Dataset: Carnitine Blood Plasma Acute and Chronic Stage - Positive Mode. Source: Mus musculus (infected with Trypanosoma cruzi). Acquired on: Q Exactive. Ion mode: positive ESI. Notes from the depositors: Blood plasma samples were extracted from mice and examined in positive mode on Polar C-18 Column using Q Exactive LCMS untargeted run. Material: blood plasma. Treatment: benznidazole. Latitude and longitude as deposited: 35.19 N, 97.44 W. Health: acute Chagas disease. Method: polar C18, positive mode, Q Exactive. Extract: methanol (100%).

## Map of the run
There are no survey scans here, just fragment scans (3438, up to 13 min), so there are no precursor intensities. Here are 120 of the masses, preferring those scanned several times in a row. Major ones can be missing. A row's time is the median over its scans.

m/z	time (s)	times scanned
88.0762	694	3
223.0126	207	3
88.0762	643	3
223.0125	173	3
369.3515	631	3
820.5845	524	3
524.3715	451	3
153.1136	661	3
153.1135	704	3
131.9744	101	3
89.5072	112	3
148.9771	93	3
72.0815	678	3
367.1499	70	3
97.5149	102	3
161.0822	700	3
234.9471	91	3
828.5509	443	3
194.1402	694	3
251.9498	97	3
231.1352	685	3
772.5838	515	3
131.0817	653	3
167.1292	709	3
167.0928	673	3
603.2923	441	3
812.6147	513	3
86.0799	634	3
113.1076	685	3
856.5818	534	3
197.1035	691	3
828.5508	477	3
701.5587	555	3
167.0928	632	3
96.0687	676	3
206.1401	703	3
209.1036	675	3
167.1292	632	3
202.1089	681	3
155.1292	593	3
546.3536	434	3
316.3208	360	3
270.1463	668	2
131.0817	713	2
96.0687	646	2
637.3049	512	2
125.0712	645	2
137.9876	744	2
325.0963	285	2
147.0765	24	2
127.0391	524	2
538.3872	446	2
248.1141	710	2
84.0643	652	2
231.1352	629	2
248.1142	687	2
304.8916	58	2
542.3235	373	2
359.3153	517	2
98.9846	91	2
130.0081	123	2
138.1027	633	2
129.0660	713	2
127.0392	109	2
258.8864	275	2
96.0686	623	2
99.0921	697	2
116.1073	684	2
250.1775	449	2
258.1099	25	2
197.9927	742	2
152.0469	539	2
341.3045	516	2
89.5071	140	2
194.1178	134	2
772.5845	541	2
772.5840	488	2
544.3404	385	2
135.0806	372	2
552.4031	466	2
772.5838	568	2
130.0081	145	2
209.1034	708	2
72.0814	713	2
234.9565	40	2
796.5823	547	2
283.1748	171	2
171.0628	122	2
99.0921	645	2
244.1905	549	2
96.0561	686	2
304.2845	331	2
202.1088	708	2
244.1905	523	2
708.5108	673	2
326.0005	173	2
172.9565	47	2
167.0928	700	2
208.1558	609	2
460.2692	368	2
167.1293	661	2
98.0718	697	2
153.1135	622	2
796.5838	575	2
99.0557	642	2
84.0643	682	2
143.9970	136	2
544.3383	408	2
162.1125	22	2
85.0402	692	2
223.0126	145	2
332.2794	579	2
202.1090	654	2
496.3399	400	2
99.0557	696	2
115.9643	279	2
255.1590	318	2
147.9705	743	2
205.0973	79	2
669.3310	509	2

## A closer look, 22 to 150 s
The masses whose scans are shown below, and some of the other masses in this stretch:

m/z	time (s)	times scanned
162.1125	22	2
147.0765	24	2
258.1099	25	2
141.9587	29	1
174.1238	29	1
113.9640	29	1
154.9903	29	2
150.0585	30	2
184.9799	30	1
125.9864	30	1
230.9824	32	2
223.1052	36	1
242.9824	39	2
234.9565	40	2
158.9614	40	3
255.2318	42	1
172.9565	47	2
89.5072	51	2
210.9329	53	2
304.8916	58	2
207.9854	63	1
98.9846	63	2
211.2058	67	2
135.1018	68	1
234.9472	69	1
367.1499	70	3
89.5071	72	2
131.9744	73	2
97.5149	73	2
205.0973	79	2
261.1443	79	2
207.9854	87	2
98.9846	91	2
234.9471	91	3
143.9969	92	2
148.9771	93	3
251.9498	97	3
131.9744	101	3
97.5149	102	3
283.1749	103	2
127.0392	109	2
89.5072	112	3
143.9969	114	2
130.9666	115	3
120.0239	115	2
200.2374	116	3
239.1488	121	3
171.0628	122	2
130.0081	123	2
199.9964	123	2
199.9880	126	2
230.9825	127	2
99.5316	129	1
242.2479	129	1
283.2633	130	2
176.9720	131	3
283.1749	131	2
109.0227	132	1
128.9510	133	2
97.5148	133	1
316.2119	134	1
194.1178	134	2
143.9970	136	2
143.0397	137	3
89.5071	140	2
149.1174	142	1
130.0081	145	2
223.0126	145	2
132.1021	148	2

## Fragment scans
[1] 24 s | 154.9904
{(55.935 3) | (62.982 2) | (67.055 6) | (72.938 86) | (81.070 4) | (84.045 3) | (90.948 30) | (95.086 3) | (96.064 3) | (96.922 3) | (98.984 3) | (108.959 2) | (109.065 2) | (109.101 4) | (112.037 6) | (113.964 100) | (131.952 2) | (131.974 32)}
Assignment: Likely inorganic or metal-containing ion. (p = 0.80)

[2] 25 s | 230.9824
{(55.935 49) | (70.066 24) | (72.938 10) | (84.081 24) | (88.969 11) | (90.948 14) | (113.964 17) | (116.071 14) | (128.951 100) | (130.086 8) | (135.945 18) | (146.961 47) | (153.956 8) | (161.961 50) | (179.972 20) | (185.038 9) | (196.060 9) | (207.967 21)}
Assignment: Likely inorganic or metal-containing ion. (p = 0.80)

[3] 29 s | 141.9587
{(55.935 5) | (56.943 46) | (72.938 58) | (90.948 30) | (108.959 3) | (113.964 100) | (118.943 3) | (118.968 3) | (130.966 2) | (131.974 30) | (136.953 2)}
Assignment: Likely inorganic or metal-containing ion. (p = 0.80)

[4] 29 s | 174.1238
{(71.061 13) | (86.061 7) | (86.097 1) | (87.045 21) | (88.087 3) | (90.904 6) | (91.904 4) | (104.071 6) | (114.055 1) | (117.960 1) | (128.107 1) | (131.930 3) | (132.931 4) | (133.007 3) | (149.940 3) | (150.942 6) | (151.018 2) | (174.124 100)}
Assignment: C7H16N3O2+; most likely C7H15N3O2 as [M+H]+. No structure assigned. (p = 0.84). Class: Carboxylic acids and derivatives.
Peak formulas, by exact mass: 174.124 = C7H16N3O2+ (precursor); 114.055 = C5H8NO2+ (C2H8N2 lost); 104.071 = C4H10NO2+ (C3H6N2 lost); 88.087 = C3H10N3+ (C4H6O2 lost); 87.045 = C4H7O2+ (C3H9N3 lost); 86.097 = C5H12N+ (C2H4N2O2 lost); 86.061 = C4H8NO+ (C3H8N2O lost); 71.061 = C3H7N2+
Ranked candidates for C7H15N3O2 [M+H]+: 4-[[amino(dimethylamino)methylidene]amino]butanoic acid, CN(C)C(N)=NCCCC(=O)O 0.16; CN=C(NC)NCCCC(=O)O (in silico) 0.14; not listed 0.70

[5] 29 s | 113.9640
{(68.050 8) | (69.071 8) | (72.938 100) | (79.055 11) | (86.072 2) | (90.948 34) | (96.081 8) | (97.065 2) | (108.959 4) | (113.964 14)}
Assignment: Reads as iron adduct ion (FeC2H4NO+). (p = 0.97)

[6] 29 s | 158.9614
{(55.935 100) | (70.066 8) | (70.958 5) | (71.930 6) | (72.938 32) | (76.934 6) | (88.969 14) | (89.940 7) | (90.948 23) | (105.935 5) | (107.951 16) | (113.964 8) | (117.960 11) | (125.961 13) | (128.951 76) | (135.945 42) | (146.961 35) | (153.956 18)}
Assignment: Likely salt cluster ion. (p = 0.80)

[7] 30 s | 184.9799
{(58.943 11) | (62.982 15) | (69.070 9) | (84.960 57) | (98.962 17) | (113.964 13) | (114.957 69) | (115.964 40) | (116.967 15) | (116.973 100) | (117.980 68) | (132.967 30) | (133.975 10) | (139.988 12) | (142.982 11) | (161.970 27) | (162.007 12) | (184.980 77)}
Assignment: Likely inorganic or metal-containing ion. (p = 0.80)

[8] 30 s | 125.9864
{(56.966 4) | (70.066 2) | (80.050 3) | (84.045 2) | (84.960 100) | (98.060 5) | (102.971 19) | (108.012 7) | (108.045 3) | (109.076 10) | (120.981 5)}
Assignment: Reads as calcium adduct ion (CaC3H4NO2+). (p = 0.65)

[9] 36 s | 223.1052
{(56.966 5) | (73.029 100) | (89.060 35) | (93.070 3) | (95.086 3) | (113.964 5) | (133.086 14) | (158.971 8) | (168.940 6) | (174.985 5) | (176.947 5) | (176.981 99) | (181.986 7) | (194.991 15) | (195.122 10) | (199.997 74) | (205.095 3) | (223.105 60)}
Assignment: Small ions: 89.060 C4H9O2+, 73.029 C3H5O2+.

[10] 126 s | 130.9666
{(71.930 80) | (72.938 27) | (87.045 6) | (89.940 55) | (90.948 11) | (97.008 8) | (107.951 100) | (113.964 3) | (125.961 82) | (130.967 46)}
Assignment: Likely inorganic or metal-containing ion. (p = 0.80)

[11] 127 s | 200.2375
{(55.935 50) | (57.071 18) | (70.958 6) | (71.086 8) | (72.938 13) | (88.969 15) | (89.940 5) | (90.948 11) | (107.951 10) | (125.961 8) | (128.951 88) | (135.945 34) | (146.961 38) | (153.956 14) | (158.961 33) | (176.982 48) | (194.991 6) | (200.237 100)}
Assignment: Tentative composition C13H30N+. The call may need more than this one scan. Much of the strong signal is not assigned to this ion.

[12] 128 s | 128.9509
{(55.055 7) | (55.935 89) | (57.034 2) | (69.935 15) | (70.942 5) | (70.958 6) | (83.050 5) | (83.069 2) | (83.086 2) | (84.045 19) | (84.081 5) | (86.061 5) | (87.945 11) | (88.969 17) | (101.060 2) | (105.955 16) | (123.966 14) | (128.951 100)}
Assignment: Tentative composition C2H3Cl2O2+. Much of the strong signal is not assigned to this ion.

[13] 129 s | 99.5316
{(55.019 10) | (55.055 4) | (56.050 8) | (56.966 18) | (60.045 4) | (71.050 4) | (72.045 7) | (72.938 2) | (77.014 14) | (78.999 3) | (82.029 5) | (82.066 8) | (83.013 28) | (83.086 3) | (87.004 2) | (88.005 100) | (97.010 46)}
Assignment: Unknown.

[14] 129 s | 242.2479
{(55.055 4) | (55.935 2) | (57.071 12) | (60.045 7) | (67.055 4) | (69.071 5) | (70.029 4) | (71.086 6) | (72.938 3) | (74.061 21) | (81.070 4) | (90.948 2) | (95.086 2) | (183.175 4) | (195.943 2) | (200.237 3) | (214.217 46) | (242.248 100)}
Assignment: C15H32NO+; most likely C15H31NO as [M+H]+. No structure assigned. (p = 0.89).
Peak formulas, by exact mass: 242.248 = C15H32NO+ (precursor); 214.217 = C13H28NO+ (C2H4 lost); 183.175 = C12H23O+ (C3H9N lost); 95.086 = C7H11+; 81.070 = C6H9+; 74.061 = C3H8NO+; 71.086 = C5H11+; 69.071 = C5H9+; 67.055 = C5H7+; 60.045 = C2H6NO+; 57.071 = C4H9+; 55.055 = C4H7+

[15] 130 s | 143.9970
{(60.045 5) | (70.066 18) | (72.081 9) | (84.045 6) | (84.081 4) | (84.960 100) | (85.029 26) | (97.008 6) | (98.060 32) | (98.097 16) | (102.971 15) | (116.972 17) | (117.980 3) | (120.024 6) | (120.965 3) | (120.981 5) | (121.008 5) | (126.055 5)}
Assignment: Likely inorganic or metal-containing ion. A better scan would help confirm this. (p = 0.78)

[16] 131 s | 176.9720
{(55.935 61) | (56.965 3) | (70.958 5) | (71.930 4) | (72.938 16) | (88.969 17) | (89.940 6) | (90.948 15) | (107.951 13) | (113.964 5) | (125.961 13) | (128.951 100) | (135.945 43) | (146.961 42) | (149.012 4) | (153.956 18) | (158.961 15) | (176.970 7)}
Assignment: Likely inorganic or metal-containing ion. (p = 0.80)

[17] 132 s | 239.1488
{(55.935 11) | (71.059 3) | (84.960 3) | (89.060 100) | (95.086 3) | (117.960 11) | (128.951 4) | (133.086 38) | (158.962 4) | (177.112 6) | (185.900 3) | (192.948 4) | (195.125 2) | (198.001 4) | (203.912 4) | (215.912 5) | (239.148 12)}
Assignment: Likely pentaethylene glycol, OCCOCCOCCOCCOCCO (C10H22O6, [M+H]+). (p = 0.81). Class: Organooxygen compounds.
Peak formulas, by exact mass: 239.148 = C10H23O6+ (precursor); 177.112 = C8H17O4+ (C2H6O2 lost); 133.086 = C6H13O3+; 89.060 = C4H9O2+
Ranked candidates for C10H22O6 [M+H]+: pentaethylene glycol, OCCOCCOCCOCCOCCO 0.81; not listed 0.19

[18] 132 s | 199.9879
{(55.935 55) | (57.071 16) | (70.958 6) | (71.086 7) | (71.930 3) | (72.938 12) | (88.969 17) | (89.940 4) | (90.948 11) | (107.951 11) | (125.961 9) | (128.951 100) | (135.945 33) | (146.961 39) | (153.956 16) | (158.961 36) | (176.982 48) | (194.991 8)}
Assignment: Likely inorganic or metal-containing ion. (p = 0.80)

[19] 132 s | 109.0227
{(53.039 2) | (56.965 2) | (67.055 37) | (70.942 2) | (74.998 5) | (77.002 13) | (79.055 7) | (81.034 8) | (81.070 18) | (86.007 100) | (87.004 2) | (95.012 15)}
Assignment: No annotation.

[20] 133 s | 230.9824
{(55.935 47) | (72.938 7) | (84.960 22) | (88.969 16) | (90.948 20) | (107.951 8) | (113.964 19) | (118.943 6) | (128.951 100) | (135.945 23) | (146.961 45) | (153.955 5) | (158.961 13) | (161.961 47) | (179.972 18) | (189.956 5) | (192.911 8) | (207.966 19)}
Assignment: Likely inorganic or metal-containing ion. (p = 0.80)

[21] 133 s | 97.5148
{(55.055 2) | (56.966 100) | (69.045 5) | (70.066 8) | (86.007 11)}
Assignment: Unknown.

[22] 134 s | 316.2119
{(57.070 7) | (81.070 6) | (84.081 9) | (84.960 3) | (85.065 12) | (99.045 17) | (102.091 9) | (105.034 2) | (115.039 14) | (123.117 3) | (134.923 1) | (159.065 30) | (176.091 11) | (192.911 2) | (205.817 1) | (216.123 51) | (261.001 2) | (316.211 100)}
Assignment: [M+H]+ of C16H29NO5; best candidate, uncertain: COC(=O)CCC(=O)OCCN1C(C)(C)CC(O)CC1(C)C. (p = 0.64).
Peak formulas, by exact mass: 316.211 = C16H30NO5+ (precursor); 216.123 = C10H18NO4+; 176.091 = C7H14NO4+; 159.065 = C7H11O4+; 123.117 = C9H15+; 115.039 = C5H7O3+; 102.091 = C5H12NO+; 99.045 = C5H7O2+; 85.065 = C5H9O+; 84.081 = C5H10N+; 81.070 = C6H9+; 57.070 = C4H9+
Ranked candidates for C16H29NO5 [M+H]+: COC(=O)CCC(=O)OCCN1C(C)(C)CC(O)CC1(C)C 0.64; C=C(CC(=O)OC)OOCCN1C(C)(C)CC(O)CC1(C)C 0.06; COC(=O)CCC(=O)OCCN1C(C)(C)CCC(O)C1(C)C 0.03; not listed 0.27

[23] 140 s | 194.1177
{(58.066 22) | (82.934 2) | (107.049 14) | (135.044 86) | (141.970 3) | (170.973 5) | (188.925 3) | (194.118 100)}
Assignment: [M]+ of C11H16NO2; a weak lead is (4-carboxyphenyl)methyl-trimethylazanium, C[N+](C)(C)Cc1ccc(C(=O)O)cc1 or something close to it. (p = 0.52).
Peak formulas, by exact mass: 194.118 = C11H16NO2+ (precursor); 135.044 = C8H7O2+ (C3H9N lost); 107.049 = C7H7O+ (C4H9NO lost); 58.066 = C3H8N+
Ranked candidates for C11H16NO2 [M]+: (4-carboxyphenyl)methyl-trimethylazanium, C[N+](C)(C)Cc1ccc(C(=O)O)cc1 0.48; (3-carboxyphenyl)methyl-trimethylazanium, C[N+](C)(C)Cc1cccc(C(=O)O)c1 0.06; not listed 0.46

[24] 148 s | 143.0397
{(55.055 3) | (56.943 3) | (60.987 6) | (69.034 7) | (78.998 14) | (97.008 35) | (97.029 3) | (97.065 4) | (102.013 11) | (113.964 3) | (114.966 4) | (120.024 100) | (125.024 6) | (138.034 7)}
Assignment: Small ions: 69.034 C4H5O+.

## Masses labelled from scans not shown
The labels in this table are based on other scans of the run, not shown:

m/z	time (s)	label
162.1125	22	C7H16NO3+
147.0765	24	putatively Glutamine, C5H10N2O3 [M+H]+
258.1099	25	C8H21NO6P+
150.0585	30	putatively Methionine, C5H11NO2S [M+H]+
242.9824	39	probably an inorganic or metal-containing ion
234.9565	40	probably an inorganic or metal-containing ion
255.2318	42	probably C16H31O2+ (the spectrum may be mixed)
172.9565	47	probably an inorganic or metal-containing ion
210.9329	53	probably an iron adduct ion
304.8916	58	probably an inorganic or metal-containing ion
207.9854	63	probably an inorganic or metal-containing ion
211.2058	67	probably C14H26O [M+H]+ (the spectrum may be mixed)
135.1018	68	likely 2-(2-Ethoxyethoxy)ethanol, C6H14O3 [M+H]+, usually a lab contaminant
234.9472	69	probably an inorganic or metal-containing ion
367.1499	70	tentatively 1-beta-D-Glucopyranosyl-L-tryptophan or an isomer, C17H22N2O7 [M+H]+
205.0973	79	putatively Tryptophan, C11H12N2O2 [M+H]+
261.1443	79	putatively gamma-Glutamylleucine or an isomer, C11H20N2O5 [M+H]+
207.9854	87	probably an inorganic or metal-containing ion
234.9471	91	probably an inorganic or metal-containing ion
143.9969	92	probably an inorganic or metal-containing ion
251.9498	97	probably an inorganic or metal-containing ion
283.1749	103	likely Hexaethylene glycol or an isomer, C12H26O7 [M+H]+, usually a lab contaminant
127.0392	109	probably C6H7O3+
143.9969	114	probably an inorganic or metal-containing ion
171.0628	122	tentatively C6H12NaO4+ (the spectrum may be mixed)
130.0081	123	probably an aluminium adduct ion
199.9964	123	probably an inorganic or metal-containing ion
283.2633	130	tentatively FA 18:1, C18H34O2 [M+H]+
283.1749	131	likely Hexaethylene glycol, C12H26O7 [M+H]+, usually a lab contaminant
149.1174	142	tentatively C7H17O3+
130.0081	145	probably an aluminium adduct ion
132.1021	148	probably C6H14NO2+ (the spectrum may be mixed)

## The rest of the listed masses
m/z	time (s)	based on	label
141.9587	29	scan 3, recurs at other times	probably an inorganic or metal-containing ion (perhaps background, or a peak's tail)
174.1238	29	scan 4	probably C7H15N3O2 [M+H]+
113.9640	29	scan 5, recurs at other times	probably an iron adduct ion (perhaps background, or a peak's tail)
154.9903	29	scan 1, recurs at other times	probably an inorganic or metal-containing ion (perhaps background, or a peak's tail)
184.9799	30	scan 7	probably an inorganic or metal-containing ion
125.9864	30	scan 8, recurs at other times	probably a calcium adduct ion (perhaps background, or a peak's tail)
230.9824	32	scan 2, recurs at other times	probably an inorganic or metal-containing ion (perhaps background, or a peak's tail)
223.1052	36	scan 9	unassigned
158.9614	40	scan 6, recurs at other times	probably a salt cluster ion (perhaps background, or a peak's tail)
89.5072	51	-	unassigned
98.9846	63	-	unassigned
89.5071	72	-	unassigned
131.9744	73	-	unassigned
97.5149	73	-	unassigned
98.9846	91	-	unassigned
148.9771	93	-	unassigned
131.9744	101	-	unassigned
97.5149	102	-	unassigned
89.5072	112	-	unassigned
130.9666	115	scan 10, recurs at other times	probably an inorganic or metal-containing ion (perhaps background, or a peak's tail)
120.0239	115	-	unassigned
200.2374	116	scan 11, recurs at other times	tentatively C13H30N+ (the spectrum may be mixed) (perhaps background, or a peak's tail)
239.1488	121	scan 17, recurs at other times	likely pentaethylene glycol, C10H22O6 [M+H]+, usually a lab contaminant (perhaps background, or a peak's tail)
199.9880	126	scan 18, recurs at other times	probably an inorganic or metal-containing ion (perhaps background, or a peak's tail)
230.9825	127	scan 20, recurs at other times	probably an inorganic or metal-containing ion (perhaps background, or a peak's tail)
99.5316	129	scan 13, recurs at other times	unassigned (perhaps background, or a peak's tail)
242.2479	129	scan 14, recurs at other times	probably C15H31NO [M+H]+ (perhaps background, or a peak's tail)
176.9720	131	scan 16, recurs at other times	probably an inorganic or metal-containing ion (perhaps background, or a peak's tail)
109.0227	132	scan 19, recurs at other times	unassigned (perhaps background, or a peak's tail)
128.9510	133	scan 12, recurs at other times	tentatively C2H3Cl2O2+ (the spectrum may be mixed) (perhaps background, or a peak's tail)
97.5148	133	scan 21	unassigned
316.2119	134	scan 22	tentatively COC(=O)CCC(=O)OCCN1C(C)(C)CC(O)CC1(C)C, C16H29NO5 [M+H]+, usually a lab contaminant
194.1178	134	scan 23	tentatively (4-carboxyphenyl)methyl-trimethylazanium or an isomer, C11H16NO2 [M]+, usually a lab contaminant
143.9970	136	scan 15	probably an inorganic or metal-containing ion
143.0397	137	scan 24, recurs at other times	unassigned (perhaps background, or a peak's tail)
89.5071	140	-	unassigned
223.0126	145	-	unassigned